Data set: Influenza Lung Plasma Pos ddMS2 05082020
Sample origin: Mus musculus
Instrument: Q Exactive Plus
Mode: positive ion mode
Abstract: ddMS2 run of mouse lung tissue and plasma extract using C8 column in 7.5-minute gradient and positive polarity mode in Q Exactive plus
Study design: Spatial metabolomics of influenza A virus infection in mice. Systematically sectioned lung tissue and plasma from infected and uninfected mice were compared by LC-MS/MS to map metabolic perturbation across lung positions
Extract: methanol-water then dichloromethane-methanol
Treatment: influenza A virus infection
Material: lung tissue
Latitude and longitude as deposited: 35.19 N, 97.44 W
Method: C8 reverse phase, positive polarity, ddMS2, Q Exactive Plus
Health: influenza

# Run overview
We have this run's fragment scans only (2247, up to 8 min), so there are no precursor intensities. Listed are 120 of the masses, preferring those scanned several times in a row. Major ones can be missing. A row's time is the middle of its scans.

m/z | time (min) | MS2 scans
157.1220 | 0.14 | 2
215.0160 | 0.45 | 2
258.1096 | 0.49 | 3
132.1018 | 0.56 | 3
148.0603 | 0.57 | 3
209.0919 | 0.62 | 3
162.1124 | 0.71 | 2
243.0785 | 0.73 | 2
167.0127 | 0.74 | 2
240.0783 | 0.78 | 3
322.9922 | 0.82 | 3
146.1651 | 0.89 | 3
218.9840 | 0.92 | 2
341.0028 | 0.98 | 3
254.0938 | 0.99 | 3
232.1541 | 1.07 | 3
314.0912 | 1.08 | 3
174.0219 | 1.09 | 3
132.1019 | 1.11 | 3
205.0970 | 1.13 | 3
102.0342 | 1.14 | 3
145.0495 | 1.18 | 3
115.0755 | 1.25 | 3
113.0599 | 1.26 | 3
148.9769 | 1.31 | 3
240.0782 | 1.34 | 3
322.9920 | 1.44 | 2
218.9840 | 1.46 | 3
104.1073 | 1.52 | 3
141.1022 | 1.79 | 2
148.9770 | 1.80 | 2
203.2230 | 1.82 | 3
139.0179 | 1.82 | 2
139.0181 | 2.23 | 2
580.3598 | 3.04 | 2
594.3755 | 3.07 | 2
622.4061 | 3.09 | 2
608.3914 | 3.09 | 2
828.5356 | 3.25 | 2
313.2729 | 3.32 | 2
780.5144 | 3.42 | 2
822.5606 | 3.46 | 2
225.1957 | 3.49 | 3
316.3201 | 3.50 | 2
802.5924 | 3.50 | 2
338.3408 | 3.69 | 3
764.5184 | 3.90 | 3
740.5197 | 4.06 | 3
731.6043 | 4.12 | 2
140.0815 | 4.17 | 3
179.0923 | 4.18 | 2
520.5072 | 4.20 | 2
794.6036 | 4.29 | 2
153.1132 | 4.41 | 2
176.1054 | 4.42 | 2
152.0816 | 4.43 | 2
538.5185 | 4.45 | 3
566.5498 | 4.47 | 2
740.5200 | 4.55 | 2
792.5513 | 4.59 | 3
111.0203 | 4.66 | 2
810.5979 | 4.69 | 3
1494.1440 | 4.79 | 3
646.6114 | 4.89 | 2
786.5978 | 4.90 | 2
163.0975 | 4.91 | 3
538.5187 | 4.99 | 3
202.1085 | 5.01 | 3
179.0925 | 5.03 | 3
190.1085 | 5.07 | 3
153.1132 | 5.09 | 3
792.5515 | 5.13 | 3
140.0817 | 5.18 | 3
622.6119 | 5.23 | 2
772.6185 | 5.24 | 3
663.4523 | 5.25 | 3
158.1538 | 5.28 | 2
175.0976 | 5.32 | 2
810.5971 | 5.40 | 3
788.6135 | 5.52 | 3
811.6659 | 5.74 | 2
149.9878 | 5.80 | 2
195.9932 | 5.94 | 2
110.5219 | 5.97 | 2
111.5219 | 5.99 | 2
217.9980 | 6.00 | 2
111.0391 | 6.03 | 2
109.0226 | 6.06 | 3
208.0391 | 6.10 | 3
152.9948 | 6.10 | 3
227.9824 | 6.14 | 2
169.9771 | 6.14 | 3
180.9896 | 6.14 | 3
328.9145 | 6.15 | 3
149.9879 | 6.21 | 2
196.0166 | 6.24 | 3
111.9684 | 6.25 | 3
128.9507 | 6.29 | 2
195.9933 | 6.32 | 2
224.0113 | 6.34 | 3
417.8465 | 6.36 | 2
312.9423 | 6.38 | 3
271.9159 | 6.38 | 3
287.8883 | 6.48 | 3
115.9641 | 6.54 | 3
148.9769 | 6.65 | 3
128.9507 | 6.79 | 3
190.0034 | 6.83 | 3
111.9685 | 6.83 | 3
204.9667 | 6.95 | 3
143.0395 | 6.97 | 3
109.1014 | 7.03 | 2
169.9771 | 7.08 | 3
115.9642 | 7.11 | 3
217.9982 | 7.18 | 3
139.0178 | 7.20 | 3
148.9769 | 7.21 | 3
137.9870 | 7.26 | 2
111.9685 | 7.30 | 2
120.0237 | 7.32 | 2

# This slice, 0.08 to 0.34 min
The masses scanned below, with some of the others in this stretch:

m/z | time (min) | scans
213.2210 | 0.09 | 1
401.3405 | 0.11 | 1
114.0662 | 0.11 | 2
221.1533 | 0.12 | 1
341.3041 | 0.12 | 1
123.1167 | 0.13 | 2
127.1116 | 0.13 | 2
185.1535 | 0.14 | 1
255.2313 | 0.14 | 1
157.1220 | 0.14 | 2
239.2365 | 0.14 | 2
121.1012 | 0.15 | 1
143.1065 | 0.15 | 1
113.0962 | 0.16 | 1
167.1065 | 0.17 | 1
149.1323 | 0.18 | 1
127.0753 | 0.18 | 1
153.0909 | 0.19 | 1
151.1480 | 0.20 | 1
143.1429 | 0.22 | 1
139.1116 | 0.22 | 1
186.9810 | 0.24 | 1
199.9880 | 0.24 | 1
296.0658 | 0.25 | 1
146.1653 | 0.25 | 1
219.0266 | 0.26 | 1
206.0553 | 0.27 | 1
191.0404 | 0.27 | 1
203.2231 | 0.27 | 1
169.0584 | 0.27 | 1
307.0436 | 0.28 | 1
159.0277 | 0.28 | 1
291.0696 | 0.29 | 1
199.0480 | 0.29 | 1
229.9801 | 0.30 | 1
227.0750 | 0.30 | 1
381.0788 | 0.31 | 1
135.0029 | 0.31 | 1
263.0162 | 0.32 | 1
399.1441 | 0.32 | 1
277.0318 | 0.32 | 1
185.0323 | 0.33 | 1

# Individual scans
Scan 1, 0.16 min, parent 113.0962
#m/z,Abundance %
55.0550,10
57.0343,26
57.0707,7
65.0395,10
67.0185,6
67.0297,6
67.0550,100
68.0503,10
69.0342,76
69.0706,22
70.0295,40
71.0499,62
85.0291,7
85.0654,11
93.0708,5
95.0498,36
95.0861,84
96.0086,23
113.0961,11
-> C7H13O+; most likely C7H12O as [M+H]+. No structure assigned. Likely class: Organooxygen compounds.
Peak formulas, by exact mass:
  113.0961 C7H13O+ precursor
  95.0861 C7H11+
  85.0654 C5H9O+
  71.0499 C4H7O+
  69.0706 C5H9+
  69.0342 C4H5O+
  67.0550 C5H7+
  65.0395 C5H5+
  57.0707 C4H9+
  57.0343 C3H5O+
  55.0550 C4H7+
Structure candidates for C7H12O [M+H]+, most likely first:
  4-Heptenal, CCC=CCCC=O, p=0.26
  2-methylcyclohexanone, CC1CCCCC1=O, p=0.07
  1-Hepten-3-one, C=CC(=O)CCCC, p=0.05
  1,6-Heptadien-4-ol, C=CCC(O)CC=C, p=0.03
  something else, p=0.59

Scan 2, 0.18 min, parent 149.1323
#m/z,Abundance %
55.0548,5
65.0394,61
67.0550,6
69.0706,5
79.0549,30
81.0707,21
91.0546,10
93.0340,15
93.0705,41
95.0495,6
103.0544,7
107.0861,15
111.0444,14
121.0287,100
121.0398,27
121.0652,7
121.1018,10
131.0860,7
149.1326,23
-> Ion formula C11H17+; adduct and structure open.
Peak formulas, by exact mass:
  149.1326 C11H17+ precursor
  121.1018 C9H13+
  107.0861 C8H11+
  93.0705 C7H9+
  91.0546 C7H7+
  81.0707 C6H9+
  79.0549 C6H7+
  69.0706 C5H9+
  67.0550 C5H7+
  65.0394 C5H5+
  55.0548 C4H7+

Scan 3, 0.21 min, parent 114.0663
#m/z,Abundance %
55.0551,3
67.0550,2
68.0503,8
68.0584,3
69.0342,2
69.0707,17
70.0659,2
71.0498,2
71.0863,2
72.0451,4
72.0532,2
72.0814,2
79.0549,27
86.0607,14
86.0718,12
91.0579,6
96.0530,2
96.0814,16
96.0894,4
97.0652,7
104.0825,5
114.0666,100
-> Ion formula C4H8N3O+; adduct and structure open. A better scan would help confirm this.

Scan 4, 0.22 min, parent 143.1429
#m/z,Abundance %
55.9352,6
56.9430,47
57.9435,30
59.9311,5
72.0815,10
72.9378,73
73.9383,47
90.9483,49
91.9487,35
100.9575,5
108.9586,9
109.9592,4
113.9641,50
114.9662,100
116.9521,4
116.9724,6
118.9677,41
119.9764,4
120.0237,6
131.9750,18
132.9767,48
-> Likely inorganic or metal-containing ion.

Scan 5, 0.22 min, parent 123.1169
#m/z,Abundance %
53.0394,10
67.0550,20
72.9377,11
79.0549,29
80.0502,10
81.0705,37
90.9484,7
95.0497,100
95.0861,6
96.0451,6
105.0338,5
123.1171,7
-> Ion formula probably C9H15+.

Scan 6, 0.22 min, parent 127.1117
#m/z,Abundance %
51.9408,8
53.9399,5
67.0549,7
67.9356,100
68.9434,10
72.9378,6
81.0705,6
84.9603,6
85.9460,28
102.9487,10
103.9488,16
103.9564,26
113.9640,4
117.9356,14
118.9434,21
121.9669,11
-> Ion formula probably C8H15O+. Much of the strong signal is not assigned to this ion.

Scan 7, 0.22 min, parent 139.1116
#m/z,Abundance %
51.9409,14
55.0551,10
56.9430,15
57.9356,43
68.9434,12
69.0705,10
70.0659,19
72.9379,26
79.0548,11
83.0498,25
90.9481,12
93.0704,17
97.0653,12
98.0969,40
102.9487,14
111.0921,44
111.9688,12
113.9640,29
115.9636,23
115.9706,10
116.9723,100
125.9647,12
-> Losses from the precursor: C3H6 to 97.0653, C2H6O to 93.0704, C4H8 to 83.0498. Low-mass fragments fit 111.0921 C6H11N2+, 98.0969 C6H12N+, 97.0653 C6H9O+, 93.0704 C7H9+, 83.0498 C5H7O+, 79.0548 C6H7+, 70.0659 C4H8N+, 69.0705 C5H9+, 55.0551 C4H7+. Often a marker: 70.0659 (proline immonium); isomers are possible.

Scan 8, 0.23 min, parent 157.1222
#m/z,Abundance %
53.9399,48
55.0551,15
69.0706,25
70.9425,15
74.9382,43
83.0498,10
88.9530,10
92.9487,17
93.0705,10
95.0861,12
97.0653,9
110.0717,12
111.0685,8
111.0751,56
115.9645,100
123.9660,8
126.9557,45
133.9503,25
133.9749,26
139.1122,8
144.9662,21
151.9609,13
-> C9H17O2+; most likely C9H16O2 as [M+H]+. No structure assigned. Much of the strong signal is not assigned to this ion.

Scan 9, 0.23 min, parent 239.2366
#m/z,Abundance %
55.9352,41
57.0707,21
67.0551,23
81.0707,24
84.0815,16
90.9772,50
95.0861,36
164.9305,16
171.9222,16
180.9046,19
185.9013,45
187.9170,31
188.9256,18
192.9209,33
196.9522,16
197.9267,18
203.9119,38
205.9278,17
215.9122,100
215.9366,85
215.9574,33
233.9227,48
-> Low-mass fragments fit 95.0861 C7H11+, 81.0707 C6H9+, 67.0551 C5H7+, 57.0707 C4H9+.

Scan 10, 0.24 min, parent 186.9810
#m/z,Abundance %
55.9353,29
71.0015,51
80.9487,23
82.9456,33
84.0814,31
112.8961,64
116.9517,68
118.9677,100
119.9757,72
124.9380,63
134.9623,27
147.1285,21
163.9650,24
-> Likely inorganic or metal-containing ion.

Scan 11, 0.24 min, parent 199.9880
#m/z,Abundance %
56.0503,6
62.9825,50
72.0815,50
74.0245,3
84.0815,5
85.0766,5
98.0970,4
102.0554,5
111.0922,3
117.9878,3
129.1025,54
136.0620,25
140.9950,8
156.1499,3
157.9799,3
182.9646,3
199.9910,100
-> Likely inorganic or metal-containing ion. A better scan would help confirm this.

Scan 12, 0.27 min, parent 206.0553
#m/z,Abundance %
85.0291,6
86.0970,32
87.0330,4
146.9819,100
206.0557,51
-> Likely Phosphocholine, C[N+](C)(C)CCOP(=O)([O-])O (C5H14NO4P, [M+Na]+). Likely class: Organic phosphoric acids and derivatives.
Peak formulas, by exact mass:
  206.0557 C5H14NNaO4P+ precursor
  146.9819 C2H5NaO4P+
  86.0970 C5H12N+
Structure candidates for C5H14NO4P [M+Na]+, most likely first:
  Phosphocholine, C[N+](C)(C)CCOP(=O)([O-])O, p=0.90
  something else, p=0.10

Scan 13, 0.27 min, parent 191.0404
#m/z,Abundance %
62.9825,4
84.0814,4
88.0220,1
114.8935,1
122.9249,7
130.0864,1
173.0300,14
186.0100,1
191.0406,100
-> Losses from the precursor: H2O to 173.0300.

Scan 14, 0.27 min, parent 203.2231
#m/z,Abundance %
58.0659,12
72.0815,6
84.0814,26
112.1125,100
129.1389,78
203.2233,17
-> Ion formula C10H27N4+; adduct and structure open. Likely class: Organonitrogen compounds.
Peak formulas, by exact mass:
  203.2233 C10H27N4+ precursor
  129.1389 C7H17N2+
  84.0814 C5H10N+
  72.0815 C4H10N+
  58.0659 C3H8N+

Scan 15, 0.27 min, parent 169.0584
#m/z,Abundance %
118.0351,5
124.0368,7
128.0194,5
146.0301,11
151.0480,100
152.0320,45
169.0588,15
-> Best structure, with high confidence: Glutamine, NC(=O)CCC(N)C(=O)O (C5H10N2O3, [M+Na]+). Likely class: Carboxylic acids and derivatives.
Peak formulas, by exact mass:
  169.0588 C5H10N2NaO3+ precursor
  152.0320 C5H7NNaO3+
  151.0480 C5H8N2NaO2+
  124.0368 C4H7NNaO2+
Structure candidates for C5H10N2O3 [M+Na]+, most likely first:
  Glutamine, NC(=O)CCC(N)C(=O)O, p=0.92
  something else, p=0.08

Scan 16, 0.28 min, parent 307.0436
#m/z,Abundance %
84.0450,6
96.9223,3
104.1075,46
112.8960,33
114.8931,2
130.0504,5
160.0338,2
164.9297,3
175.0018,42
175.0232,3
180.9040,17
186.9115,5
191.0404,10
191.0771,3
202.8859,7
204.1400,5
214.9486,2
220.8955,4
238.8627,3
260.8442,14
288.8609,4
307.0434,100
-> Losses from the precursor: C5H8O4 to 175.0018. Low-mass fragments fit 130.0504 C5H8NO3+, 104.1075 C5H14NO+, 84.0450 C4H6NO+. Often a marker: 104.1075 (choline); isomers are possible.

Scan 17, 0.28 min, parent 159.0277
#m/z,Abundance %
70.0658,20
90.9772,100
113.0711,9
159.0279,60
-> Unassigned.

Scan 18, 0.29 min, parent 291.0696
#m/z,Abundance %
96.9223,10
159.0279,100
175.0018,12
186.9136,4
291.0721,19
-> Best structure, with high confidence: Inosine, O=c1nc[nH]c2c1ncn2C1OC(CO)C(O)C1O (C10H12N4O5, [M+Na]+). Likely class: Purine nucleosides.
Peak formulas, by exact mass:
  291.0721 C10H12N4NaO5+ precursor
  175.0018 C7H4NaO4+
  159.0279 C5H4N4NaO+
Structure candidates for C10H12N4O5 [M+Na]+, most likely first:
  Inosine, O=c1nc[nH]c2c1ncn2C1OC(CO)C(O)C1O, p=0.96
  something else, p=0.04

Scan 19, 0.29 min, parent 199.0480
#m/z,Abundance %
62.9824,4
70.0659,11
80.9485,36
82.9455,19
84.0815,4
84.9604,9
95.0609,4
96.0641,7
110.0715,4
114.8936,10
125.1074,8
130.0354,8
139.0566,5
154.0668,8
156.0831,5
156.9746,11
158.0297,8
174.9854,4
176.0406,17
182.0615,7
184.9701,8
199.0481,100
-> Low-mass fragments fit 110.0715 C5H8N3+, 95.0609 C5H7N2+.

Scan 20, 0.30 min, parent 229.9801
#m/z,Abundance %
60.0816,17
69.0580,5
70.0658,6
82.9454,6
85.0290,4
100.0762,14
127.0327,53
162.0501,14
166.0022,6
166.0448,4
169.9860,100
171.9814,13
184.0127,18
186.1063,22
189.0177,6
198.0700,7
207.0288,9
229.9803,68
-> No confident match or formula.

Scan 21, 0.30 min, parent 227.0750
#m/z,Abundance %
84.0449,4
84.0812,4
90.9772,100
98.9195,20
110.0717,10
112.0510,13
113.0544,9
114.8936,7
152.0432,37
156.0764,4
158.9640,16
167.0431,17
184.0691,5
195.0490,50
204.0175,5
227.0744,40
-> Losses from the precursor: CH4O to 195.0490, C2H5NO2 to 152.0432. Low-mass fragments fit 112.0510 C4H6N3O+.

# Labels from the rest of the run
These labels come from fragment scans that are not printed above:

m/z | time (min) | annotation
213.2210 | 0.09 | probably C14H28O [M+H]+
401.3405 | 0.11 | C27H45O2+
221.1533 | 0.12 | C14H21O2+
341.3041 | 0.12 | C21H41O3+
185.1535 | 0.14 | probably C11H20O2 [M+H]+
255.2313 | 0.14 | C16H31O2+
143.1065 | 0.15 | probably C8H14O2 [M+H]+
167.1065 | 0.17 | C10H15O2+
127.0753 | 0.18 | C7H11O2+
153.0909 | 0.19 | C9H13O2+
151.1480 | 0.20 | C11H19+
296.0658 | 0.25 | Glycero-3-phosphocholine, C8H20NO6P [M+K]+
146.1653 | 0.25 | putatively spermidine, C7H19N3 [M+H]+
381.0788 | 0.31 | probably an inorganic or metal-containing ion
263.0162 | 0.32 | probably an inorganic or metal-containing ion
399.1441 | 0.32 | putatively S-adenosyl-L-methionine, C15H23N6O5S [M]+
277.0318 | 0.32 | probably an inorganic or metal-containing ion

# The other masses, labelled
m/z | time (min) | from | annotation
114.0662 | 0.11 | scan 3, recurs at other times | probably C4H8N3O+ (perhaps background, or a peak's tail)
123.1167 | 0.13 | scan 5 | tentatively C9H15+
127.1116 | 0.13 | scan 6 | tentatively C8H15O+ (the spectrum may be mixed)
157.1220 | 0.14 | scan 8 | probably C9H16O2 [M+H]+ (the spectrum may be mixed)
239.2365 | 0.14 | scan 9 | unknown
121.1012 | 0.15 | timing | probably [M+H-2H2O]+ of the molecule that gives 157.1220 (C9H16O2)
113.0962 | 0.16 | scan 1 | probably C7H12O [M+H]+
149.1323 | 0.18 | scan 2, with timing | probably [M+H-2H2O]+ of the molecule that gives 185.1535 (C11H20O2)
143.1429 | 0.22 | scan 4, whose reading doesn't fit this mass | unknown
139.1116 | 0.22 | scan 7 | unknown
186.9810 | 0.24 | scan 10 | probably an inorganic or metal-containing ion
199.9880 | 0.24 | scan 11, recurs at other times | probably an inorganic or metal-containing ion (perhaps background, or a peak's tail)
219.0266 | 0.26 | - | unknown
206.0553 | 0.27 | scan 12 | likely Phosphocholine, C5H14NO4P [M+Na]+
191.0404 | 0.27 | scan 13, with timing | probably [M+2Na-H]+ of the molecule that gives 169.0584 (Glutamine)
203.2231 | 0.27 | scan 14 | C10H27N4+
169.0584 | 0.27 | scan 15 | Glutamine, C5H10N2O3 [M+Na]+
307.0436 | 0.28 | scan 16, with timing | probably [M+K]+ of the molecule that gives 291.0696 (Inosine)
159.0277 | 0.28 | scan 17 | unknown
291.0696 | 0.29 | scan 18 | Inosine, C10H12N4O5 [M+Na]+
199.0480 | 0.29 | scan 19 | unknown
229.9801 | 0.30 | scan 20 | unknown
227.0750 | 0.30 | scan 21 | unknown
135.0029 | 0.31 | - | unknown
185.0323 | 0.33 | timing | probably [M+K]+ of the molecule that gives 169.0584 (Glutamine)

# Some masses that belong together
- At 0.14 min, 2 masses probably come from one molecule, C11H20O2: 185.1535 [M+H]+ and 149.1323 [M+H-2H2O]+.
- At 0.14 min, 2 masses probably come from one molecule, C9H16O2: 157.1220 [M+H]+ and 121.1012 [M+H-2H2O]+.
- At 0.27 min, 3 masses probably come from one molecule, Glutamine (C5H10N2O3): 169.0584 [M+Na]+, 185.0323 [M+K]+ and 191.0404 [M+2Na-H]+.
- At 0.29 min, 2 masses probably come from one molecule, Inosine (C10H12N4O5): 291.0696 [M+Na]+ and 307.0436 [M+K]+.